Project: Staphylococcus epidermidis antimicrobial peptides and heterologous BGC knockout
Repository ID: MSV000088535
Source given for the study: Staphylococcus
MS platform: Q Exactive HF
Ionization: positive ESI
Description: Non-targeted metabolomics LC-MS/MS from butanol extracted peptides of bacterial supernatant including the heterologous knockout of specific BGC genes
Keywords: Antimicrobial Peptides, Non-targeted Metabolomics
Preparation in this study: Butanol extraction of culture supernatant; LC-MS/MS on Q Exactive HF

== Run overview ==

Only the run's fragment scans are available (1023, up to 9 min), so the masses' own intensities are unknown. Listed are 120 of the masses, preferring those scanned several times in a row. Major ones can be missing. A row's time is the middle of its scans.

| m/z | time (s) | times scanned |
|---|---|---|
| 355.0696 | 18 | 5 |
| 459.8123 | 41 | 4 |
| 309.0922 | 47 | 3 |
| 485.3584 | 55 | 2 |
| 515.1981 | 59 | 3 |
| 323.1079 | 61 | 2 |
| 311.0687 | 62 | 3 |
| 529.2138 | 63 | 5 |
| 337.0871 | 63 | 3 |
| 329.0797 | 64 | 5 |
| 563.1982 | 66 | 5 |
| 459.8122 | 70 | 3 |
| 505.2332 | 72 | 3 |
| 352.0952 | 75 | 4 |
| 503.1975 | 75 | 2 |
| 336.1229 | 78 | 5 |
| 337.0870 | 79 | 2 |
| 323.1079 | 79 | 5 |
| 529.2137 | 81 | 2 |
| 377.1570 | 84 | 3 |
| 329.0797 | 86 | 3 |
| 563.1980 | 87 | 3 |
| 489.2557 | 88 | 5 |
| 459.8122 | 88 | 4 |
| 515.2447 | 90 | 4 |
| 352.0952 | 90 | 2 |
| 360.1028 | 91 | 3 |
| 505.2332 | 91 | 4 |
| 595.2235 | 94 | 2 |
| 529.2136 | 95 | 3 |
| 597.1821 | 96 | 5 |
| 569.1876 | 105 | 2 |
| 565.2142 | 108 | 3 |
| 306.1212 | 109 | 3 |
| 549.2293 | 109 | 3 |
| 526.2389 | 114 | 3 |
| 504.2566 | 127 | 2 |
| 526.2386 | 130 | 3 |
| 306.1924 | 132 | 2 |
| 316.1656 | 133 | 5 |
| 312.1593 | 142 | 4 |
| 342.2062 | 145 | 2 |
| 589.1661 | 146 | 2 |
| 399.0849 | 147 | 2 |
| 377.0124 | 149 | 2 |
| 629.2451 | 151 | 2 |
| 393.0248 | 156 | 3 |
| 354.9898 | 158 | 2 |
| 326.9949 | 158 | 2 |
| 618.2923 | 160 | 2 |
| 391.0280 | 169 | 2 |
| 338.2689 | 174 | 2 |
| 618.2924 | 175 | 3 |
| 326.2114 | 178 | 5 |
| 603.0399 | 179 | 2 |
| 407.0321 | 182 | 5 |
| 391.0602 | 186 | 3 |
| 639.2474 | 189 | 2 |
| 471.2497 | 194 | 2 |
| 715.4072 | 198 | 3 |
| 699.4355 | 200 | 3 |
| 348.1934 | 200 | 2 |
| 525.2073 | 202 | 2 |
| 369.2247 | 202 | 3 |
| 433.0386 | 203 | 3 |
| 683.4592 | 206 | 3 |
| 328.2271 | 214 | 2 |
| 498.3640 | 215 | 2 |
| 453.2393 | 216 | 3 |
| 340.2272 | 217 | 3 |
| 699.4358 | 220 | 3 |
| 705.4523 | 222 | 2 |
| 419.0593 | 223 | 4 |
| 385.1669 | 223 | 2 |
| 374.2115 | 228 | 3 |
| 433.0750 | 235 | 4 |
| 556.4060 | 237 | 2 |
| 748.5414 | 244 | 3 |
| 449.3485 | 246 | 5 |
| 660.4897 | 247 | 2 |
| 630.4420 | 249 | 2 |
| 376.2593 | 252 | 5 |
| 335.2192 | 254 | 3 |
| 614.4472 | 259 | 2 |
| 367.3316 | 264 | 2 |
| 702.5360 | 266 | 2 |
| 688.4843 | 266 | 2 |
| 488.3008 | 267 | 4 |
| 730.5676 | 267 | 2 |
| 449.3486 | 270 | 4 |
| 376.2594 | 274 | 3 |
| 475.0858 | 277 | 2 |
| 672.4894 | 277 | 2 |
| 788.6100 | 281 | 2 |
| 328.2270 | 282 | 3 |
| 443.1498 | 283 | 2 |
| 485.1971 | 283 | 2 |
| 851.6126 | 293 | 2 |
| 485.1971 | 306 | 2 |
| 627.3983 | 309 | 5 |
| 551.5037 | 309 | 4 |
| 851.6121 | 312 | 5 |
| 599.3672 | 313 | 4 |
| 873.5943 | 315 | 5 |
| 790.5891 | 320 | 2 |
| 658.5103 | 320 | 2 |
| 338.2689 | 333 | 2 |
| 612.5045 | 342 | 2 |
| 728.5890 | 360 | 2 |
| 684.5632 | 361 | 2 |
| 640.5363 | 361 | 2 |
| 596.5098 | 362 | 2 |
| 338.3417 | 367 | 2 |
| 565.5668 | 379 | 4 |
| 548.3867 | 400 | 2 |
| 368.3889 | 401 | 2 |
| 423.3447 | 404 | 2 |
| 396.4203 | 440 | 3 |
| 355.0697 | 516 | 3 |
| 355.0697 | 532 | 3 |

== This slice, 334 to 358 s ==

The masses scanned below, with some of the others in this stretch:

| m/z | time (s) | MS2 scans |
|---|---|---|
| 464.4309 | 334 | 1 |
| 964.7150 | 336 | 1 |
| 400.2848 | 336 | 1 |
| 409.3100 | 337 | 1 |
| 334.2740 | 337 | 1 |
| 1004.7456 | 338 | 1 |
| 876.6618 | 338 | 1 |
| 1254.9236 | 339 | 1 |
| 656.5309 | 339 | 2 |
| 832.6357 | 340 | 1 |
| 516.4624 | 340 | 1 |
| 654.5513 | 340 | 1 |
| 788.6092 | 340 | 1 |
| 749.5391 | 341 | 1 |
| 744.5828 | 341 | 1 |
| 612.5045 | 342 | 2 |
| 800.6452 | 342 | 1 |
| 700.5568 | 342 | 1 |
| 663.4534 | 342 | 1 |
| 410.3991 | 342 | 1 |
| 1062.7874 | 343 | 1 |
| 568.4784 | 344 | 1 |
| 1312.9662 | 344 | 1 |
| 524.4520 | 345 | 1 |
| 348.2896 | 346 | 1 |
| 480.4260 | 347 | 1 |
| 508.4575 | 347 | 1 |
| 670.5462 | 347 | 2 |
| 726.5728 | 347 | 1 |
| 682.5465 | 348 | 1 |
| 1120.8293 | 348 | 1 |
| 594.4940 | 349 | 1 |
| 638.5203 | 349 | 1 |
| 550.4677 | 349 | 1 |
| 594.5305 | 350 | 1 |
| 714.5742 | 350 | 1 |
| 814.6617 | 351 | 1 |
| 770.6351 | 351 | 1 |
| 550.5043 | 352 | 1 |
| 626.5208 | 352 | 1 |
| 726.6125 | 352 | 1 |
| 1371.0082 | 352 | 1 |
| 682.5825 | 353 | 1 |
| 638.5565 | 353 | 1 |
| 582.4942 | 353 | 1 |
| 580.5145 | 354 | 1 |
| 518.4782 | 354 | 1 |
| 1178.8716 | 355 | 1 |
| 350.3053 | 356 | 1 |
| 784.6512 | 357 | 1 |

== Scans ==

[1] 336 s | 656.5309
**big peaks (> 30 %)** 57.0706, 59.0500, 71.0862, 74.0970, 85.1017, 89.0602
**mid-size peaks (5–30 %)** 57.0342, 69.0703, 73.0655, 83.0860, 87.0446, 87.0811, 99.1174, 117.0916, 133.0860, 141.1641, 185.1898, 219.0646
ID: The ion is C34H74NO10+. Likely class: Organooxygen compounds.
Assigned peaks:
185.1898: C12H25O+
141.1641: C10H21+
117.0916: C6H13O2+
99.1174: C7H15+
87.0811: C5H11O+
87.0446: C4H7O2+
85.1017: C6H13+
83.0860: C6H11+
73.0655: C4H9O+
71.0862: C5H11+
69.0703: C5H9+
59.0500: C3H7O+
57.0706: C4H9+
57.0342: C3H5O+

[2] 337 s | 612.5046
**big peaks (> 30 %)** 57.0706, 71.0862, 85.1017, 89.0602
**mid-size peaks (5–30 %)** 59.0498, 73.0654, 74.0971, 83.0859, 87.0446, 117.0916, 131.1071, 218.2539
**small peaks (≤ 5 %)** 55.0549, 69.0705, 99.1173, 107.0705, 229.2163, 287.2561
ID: The ion is C32H70NO9+. Likely class: Organooxygen compounds.
Assigned peaks:
229.2163: C14H29O2+
131.1071: C7H15O2+
117.0916: C6H13O2+
87.0446: C4H7O2+
85.1017: C6H13+
83.0859: C6H11+
73.0654: C4H9O+
71.0862: C5H11+
59.0498: C3H7O+
57.0706: C4H9+

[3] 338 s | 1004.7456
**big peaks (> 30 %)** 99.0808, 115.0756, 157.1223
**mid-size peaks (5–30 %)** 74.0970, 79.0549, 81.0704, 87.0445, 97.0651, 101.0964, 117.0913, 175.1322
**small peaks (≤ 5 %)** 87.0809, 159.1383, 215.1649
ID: Small ions: 157.1223 C9H17O2+, 117.0913 C6H13O2+, 115.0756 C6H11O2+, 101.0964 C6H13O+, 99.0808 C6H11O+, 97.0651 C6H9O+, 87.0445 C4H7O2+, 81.0704 C6H9+, 79.0549 C6H7+, 74.0970 C4H12N+.

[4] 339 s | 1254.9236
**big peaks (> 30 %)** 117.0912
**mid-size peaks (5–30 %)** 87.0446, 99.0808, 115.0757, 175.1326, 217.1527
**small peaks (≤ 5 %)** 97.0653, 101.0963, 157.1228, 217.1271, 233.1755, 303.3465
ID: Likely CC(O)COC(C)COC(C)COC(C)COC(C)COC(C)COC(C)COC(C)COC(C)COC(C)COC(C)COC(C)COC(C)COC(C)COC(C)COC(C)COC(C)COC(C)COC(C)COC(C)COC(C)CO (C63H128O22, [M+NH4]+).
Assigned peaks:
233.1755: C12H25O4+
175.1326: C9H19O3+
157.1228: C9H17O2+
117.0912: C6H13O2+
115.0757: C6H11O2+
99.0808: C6H11O+
87.0446: C4H7O2+
Ranked candidates for C63H128O22 [M+NH4]+:
CC(O)COC(C)COC(C)COC(C)COC(C)COC(C)COC(C)COC(C)COC(C)COC(C)COC(C)COC(C)COC(C)COC(C)COC(C)COC(C)COC(C)COC(C)COC(C)COC(C)COC(C)CO (0.76)
not listed (0.24)

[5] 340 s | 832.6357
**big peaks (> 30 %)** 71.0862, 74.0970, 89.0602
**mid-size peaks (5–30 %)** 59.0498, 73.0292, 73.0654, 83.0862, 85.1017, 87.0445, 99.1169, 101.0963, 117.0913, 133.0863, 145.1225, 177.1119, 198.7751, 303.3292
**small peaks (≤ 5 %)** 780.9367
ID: Best ion formula, uncertain: C42H90NO14+.
Assigned peaks:
177.1119: C8H17O4+
145.1225: C8H17O2+
133.0863: C6H13O3+
117.0913: C6H13O2+
101.0963: C6H13O+
99.1169: C7H15+
89.0602: C4H9O2+
87.0445: C4H7O2+
85.1017: C6H13+
83.0862: C6H11+
73.0654: C4H9O+
73.0292: C3H5O2+
71.0862: C5H11+
59.0498: C3H7O+

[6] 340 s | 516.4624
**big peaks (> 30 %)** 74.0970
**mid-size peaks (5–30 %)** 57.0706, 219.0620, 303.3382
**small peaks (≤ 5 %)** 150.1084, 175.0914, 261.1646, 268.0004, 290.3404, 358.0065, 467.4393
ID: Small ions: 74.0970 C4H12N+. Tentative formulas, best first: C30H62NO5+, score 0.56.

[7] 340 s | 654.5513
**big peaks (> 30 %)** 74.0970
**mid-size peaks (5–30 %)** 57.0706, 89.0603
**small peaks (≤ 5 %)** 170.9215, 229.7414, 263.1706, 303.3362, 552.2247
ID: Small ions: 89.0603 C4H9O2+, 74.0970 C4H12N+.

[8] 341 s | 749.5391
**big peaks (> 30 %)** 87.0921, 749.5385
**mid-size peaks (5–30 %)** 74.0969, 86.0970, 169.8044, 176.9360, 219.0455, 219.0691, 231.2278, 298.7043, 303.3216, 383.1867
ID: Small ions: 87.0921 C4H11N2+, 86.0970 C5H12N+, 74.0969 C4H12N+. Often a marker: 86.0970 (leucine or isoleucine immonium); isomers are possible.

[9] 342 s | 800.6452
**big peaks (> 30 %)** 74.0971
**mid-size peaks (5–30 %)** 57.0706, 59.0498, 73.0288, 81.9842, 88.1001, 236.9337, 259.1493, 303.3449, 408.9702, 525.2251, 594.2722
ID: Small ions: 74.0971 C4H12N+, 73.0288 C3H5O2+.

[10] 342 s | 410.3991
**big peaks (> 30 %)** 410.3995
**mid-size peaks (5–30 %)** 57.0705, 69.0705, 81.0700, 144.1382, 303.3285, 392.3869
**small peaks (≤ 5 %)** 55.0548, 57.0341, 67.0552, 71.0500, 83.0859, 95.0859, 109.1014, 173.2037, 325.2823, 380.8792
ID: Ion C26H52NO2+, likely [M+H]+ of C26H51NO2; structure open.
Assigned peaks:
410.3995: precursor
144.1382: C8H18NO+
109.1014: C8H13+
95.0859: C7H11+
83.0859: C6H11+
81.0700: C6H9+
71.0500: C4H7O+
69.0705: C5H9+
67.0552: C5H7+
57.0705: C4H9+
57.0341: C3H5O+
55.0548: C4H7+

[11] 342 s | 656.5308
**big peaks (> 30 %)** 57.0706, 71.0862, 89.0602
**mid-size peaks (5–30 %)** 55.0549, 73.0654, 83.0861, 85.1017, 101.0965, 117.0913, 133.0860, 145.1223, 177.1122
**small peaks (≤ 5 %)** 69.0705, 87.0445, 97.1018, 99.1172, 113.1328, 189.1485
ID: [M+NH4]+ of C34H70O10; probably CCCCCCCCCCCCCCCCOCCOCCOCCOCCOCCOCCOCCOCCOCCO or a near isomer. Likely class: Organooxygen compounds.
Assigned peaks:
145.1223: C8H17O2+
117.0913: C6H13O2+
101.0965: C6H13O+
99.1172: C7H15+
87.0445: C4H7O2+
85.1017: C6H13+
83.0861: C6H11+
73.0654: C4H9O+
71.0862: C5H11+
57.0706: C4H9+
55.0549: C4H7+

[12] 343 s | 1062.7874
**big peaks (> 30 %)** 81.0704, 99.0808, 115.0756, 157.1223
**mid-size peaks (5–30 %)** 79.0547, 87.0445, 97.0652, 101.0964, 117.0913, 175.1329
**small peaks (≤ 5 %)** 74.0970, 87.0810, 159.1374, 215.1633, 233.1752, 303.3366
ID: Small ions: 157.1223 C9H17O2+, 117.0913 C6H13O2+, 115.0756 C6H11O2+, 101.0964 C6H13O+, 99.0808 C6H11O+, 97.0652 C6H9O+, 87.0445 C4H7O2+, 81.0704 C6H9+, 79.0547 C6H7+.

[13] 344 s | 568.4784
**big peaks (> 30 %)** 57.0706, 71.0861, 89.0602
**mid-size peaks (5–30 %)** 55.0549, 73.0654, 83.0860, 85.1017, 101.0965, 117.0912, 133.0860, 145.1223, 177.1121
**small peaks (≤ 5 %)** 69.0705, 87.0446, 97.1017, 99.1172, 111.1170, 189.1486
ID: [M+NH4]+ of C30H62O8; a weak lead is CCCCCCCCCCCCOCCOCCOCCOCCOCCOCCOCCOCCCC or something close to it.
Assigned peaks:
145.1223: C8H17O2+
117.0912: C6H13O2+
101.0965: C6H13O+
85.1017: C6H13+
83.0860: C6H11+
73.0654: C4H9O+
71.0861: C5H11+
57.0706: C4H9+
55.0549: C4H7+

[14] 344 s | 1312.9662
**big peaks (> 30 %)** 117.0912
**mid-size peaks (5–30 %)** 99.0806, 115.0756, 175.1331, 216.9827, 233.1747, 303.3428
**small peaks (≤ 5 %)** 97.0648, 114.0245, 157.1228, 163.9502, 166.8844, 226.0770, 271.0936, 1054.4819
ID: [M+NH4]+ of C66H134O23; best candidate, uncertain: CC(O)COC(C)COC(C)COC(C)COC(C)COC(C)COC(C)COC(C)COC(C)COC(C)COC(C)COC(C)COC(C)COC(C)COC(C)COC(C)COC(C)COC(C)COC(C)COC(C)COC(C)COC(C)CO.
Assigned peaks:
233.1747: C12H25O4+
175.1331: C9H19O3+
157.1228: C9H17O2+
117.0912: C6H13O2+
115.0756: C6H11O2+
99.0806: C6H11O+
Ranked candidates for C66H134O23 [M+NH4]+:
CC(O)COC(C)COC(C)COC(C)COC(C)COC(C)COC(C)COC(C)COC(C)COC(C)COC(C)COC(C)COC(C)COC(C)COC(C)COC(C)COC(C)COC(C)COC(C)COC(C)COC(C)COC(C)CO (0.60)
not listed (0.40)

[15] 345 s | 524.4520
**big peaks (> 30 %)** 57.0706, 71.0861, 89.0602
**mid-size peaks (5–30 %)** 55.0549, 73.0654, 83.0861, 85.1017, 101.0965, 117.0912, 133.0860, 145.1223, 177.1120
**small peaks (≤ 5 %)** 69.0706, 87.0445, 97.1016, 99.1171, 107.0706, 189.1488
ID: [M+NH4]+ of C28H58O7; a weak lead is CCCCCCCCCCCCCCCCOCCOCCOCCOCCOCCOCCO or something close to it. Likely class: Organooxygen compounds.
Assigned peaks:
145.1223: C8H17O2+
117.0912: C6H13O2+
101.0965: C6H13O+
99.1171: C7H15+
85.1017: C6H13+
83.0861: C6H11+
73.0654: C4H9O+
71.0861: C5H11+
57.0706: C4H9+
55.0549: C4H7+

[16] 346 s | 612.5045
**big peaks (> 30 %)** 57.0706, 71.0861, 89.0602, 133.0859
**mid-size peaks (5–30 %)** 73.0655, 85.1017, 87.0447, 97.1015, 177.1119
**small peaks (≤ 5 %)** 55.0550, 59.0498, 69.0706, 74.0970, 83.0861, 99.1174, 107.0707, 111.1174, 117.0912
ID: [M+NH4]+ of C32H66O9; a weak lead is CCCCCCCCCCCCOCCOCCOCCOCCOCCOCCOCCOCCOCCCC or something close to it. Likely class: Organooxygen compounds.
Assigned peaks:
117.0912: C6H13O2+
97.1015: C7H13+
87.0447: C4H7O2+
85.1017: C6H13+
83.0861: C6H11+
73.0655: C4H9O+
71.0861: C5H11+
57.0706: C4H9+

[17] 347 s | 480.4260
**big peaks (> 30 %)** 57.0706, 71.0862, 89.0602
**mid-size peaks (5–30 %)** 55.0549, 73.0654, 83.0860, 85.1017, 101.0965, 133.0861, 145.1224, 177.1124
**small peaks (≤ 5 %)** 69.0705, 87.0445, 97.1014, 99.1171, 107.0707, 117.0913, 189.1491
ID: [M+NH4]+ of C26H54O6; a weak lead is CCCCCCCCCCCCOCCOCCOCCOCCOCCOCCCC or something close to it. Likely class: Organooxygen compounds.
Assigned peaks:
145.1224: C8H17O2+
117.0913: C6H13O2+
101.0965: C6H13O+
85.1017: C6H13+
83.0860: C6H11+
73.0654: C4H9O+
71.0862: C5H11+
57.0706: C4H9+
55.0549: C4H7+

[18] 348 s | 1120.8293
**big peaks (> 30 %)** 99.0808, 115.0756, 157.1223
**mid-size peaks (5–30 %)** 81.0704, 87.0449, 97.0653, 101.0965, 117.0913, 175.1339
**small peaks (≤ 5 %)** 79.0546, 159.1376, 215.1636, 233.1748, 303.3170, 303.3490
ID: Small ions: 157.1223 C9H17O2+, 117.0913 C6H13O2+, 115.0756 C6H11O2+, 101.0965 C6H13O+, 99.0808 C6H11O+, 97.0653 C6H9O+, 81.0704 C6H9+.

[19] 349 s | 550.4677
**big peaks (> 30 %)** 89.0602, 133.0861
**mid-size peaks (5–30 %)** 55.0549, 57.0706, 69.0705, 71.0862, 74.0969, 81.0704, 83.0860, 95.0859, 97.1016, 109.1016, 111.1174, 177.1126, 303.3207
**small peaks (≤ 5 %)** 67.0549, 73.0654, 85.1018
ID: [M+NH4]+ of C30H60O7; a weak lead is CCCCCCCCC=CCCCCCCCCOCCOCCOCCOCCOCCOCCO or something close to it. Likely class: Organooxygen compounds.
Assigned peaks:
111.1174: C8H15+
109.1016: C8H13+
97.1016: C7H13+
95.0859: C7H11+
85.1018: C6H13+
83.0860: C6H11+
81.0704: C6H9+
73.0654: C4H9O+
71.0862: C5H11+
69.0705: C5H9+
67.0549: C5H7+
57.0706: C4H9+
55.0549: C4H7+

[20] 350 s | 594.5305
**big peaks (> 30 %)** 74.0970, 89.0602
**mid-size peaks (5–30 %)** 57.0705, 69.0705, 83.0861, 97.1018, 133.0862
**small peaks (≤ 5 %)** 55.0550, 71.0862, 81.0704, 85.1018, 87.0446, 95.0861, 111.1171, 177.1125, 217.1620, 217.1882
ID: Best ion formula, uncertain: C33H72NO7+.
Assigned peaks:
97.1018: C7H13+
83.0861: C6H11+
71.0862: C5H11+
69.0705: C5H9+
57.0705: C4H9+

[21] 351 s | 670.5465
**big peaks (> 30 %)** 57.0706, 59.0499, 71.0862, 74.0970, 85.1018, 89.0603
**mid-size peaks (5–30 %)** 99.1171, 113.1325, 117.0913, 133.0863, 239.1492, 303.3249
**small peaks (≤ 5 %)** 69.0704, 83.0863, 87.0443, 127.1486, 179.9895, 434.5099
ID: The ion is C35H76NO10+. Likely class: Organooxygen compounds.
Assigned peaks:
239.1492: C10H23O6+
127.1486: C9H19+
117.0913: C6H13O2+
113.1325: C8H17+
99.1171: C7H15+
85.1018: C6H13+
71.0862: C5H11+
59.0499: C3H7O+
57.0706: C4H9+

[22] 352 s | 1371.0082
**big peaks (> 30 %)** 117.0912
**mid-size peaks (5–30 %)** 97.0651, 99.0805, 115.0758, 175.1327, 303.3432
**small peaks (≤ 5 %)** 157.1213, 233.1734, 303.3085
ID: [M+NH4]+ of C69H140O24; best candidate, uncertain: CC(O)COC(C)COC(C)COC(C)COC(C)COC(C)COC(C)COC(C)COC(C)COC(C)COC(C)COC(C)COC(C)COC(C)COC(C)COC(C)COC(C)COC(C)COC(C)COC(C)COC(C)COC(C)COC(C)CO.
Assigned peaks:
175.1327: C9H19O3+
117.0912: C6H13O2+
115.0758: C6H11O2+
99.0805: C6H11O+
97.0651: C6H9O+
Ranked candidates for C69H140O24 [M+NH4]+:
CC(O)COC(C)COC(C)COC(C)COC(C)COC(C)COC(C)COC(C)COC(C)COC(C)COC(C)COC(C)COC(C)COC(C)COC(C)COC(C)COC(C)COC(C)COC(C)COC(C)COC(C)COC(C)COC(C)CO (0.65)
not listed (0.35)

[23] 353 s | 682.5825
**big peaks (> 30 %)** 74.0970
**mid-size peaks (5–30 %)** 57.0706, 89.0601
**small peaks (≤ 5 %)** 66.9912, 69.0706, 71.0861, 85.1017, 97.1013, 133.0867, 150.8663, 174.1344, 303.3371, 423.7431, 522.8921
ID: Small ions: 89.0601 C4H9O2+, 74.0970 C4H12N+.

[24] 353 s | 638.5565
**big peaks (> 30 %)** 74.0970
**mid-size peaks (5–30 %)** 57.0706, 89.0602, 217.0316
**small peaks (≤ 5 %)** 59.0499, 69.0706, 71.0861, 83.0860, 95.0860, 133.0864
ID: Small ions: 89.0602 C4H9O2+, 74.0970 C4H12N+.

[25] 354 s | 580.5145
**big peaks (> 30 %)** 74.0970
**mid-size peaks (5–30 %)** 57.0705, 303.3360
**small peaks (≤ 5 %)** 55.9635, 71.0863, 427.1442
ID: Small ions: 74.0970 C4H12N+, 57.0705 C4H9+.

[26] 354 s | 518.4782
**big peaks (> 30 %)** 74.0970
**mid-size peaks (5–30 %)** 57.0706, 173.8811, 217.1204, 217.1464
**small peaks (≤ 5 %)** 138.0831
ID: Small ions: 74.0970 C4H12N+. Tentative formulas, best first: C30H64NO5+, score 0.31.

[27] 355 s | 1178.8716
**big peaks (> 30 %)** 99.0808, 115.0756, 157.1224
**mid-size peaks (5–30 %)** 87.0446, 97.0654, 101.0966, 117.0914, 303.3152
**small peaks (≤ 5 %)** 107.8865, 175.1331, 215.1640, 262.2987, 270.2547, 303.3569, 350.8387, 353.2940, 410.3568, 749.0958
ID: Small ions: 157.1224 C9H17O2+, 117.0914 C6H13O2+, 115.0756 C6H11O2+, 101.0966 C6H13O+, 99.0808 C6H11O+, 97.0654 C6H9O+, 87.0446 C4H7O2+.

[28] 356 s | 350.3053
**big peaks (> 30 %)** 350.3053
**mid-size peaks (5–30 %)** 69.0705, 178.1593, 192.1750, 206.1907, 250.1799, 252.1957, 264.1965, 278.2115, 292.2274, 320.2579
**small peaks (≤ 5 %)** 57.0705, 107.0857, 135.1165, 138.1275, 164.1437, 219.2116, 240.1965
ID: Ion C22H40NO2+, likely [M+H]+ of C22H39NO2; structure open.
Assigned peaks:
350.3053: precursor
292.2274: C18H30NO2+ loss of C4H10
278.2115: C17H28NO2+ loss of C5H12
264.1965: C16H26NO2+ loss of C6H14
252.1957: C15H26NO2+ loss of C7H14
250.1799: C15H24NO2+
240.1965: C14H26NO2+
219.2116: C16H27+
206.1907: C14H24N+
192.1750: C13H22N+
178.1593: C12H20N+
164.1437: C11H18N+
138.1275: C9H16N+
135.1165: C10H15+
107.0857: C8H11+
69.0705: C5H9+
57.0705: C4H9+

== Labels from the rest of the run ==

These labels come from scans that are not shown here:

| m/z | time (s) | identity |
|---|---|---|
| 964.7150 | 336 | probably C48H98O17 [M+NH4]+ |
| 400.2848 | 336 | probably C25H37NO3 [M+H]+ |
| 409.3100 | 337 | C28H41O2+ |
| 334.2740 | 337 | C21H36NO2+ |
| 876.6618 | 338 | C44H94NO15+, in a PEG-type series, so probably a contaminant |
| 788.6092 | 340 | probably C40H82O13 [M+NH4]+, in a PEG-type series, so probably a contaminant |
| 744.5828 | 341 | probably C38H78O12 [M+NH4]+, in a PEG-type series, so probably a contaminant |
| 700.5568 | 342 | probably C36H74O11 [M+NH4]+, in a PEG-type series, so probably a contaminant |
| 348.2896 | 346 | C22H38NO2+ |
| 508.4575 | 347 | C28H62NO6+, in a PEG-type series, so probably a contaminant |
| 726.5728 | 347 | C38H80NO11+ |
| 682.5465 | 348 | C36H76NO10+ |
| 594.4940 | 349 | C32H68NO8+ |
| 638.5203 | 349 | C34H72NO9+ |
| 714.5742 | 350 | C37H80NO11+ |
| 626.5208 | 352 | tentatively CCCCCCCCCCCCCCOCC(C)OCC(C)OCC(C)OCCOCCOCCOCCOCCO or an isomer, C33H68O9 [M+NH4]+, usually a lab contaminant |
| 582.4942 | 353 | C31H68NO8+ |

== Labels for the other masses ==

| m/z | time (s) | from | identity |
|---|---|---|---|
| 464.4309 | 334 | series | probably an ethoxylated polymer, one of a series 44.026 Da apart in neutral mass |
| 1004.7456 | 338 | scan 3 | unknown |
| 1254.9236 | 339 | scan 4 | likely CC(O)COC(C)COC(C)COC(C)COC(C)COC(C)COC(C)COC(C)COC(C)COC(C)COC(C)COC(C)COC(C)COC(C)COC(C)COC(C)COC(C)COC(C)COC(C)COC(C)COC(C)CO, C63H128O22 [M+NH4]+, usually a lab contaminant |
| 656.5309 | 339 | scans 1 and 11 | likely CCCCCCCCCCCCCCCCOCCOCCOCCOCCOCCOCCOCCOCCOCCO or an isomer, C34H70O10 [M+NH4]+, usually a lab contaminant |
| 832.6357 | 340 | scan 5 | tentatively C42H90NO14+, in a PEG-type series, so probably a contaminant |
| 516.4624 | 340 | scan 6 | unknown |
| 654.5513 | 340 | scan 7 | unknown |
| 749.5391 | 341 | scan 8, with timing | probably [M+Na]+ of the molecule that gives 744.5828 (C38H78O12), in a PEG-type series, so probably a contaminant |
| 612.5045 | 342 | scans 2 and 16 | tentatively CCCCCCCCCCCCOCCOCCOCCOCCOCCOCCOCCOCCOCCCC or an isomer, C32H66O9 [M+NH4]+, usually a lab contaminant |
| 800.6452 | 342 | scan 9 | unknown |
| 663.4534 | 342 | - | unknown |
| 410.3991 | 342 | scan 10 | probably C26H51NO2 [M+H]+ |
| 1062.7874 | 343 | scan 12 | unknown |
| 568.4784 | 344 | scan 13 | tentatively CCCCCCCCCCCCOCCOCCOCCOCCOCCOCCOCCOCCCC or an isomer, C30H62O8 [M+NH4]+, usually a lab contaminant |
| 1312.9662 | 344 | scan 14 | tentatively CC(O)COC(C)COC(C)COC(C)COC(C)COC(C)COC(C)COC(C)COC(C)COC(C)COC(C)COC(C)COC(C)COC(C)COC(C)COC(C)COC(C)COC(C)COC(C)COC(C)COC(C)COC(C)CO, C66H134O23 [M+NH4]+, usually a lab contaminant |
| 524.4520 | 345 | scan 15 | tentatively CCCCCCCCCCCCCCCCOCCOCCOCCOCCOCCOCCO or an isomer, C28H58O7 [M+NH4]+, usually a lab contaminant |
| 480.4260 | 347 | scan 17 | tentatively CCCCCCCCCCCCOCCOCCOCCOCCOCCOCCCC or an isomer, C26H54O6 [M+NH4]+, usually a lab contaminant |
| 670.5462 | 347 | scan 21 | C35H76NO10+ |
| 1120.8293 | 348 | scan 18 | unknown |
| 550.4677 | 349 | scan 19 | tentatively CCCCCCCCC=CCCCCCCCCOCCOCCOCCOCCOCCOCCO or an isomer, C30H60O7 [M+NH4]+, usually a lab contaminant |
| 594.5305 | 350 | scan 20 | tentatively C33H72NO7+ |
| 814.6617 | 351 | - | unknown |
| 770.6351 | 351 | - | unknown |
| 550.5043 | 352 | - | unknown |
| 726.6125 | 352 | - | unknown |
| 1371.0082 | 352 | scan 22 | tentatively CC(O)COC(C)COC(C)COC(C)COC(C)COC(C)COC(C)COC(C)COC(C)COC(C)COC(C)COC(C)COC(C)COC(C)COC(C)COC(C)COC(C)COC(C)COC(C)COC(C)COC(C)COC(C)COC(C)CO, C69H140O24 [M+NH4]+, usually a lab contaminant |
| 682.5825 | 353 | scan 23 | unknown |
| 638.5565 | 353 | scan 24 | unknown |
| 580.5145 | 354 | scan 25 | unknown |
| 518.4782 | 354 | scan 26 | unknown |
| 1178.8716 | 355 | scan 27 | unknown |
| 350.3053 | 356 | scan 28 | probably C22H39NO2 [M+H]+ |
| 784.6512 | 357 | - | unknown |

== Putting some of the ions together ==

- At 341 s, 2 masses probably come from one molecule, C38H78O12, in a PEG-type series, so probably a contaminant: 744.5828 [M+NH4]+ and 749.5391 [M+Na]+.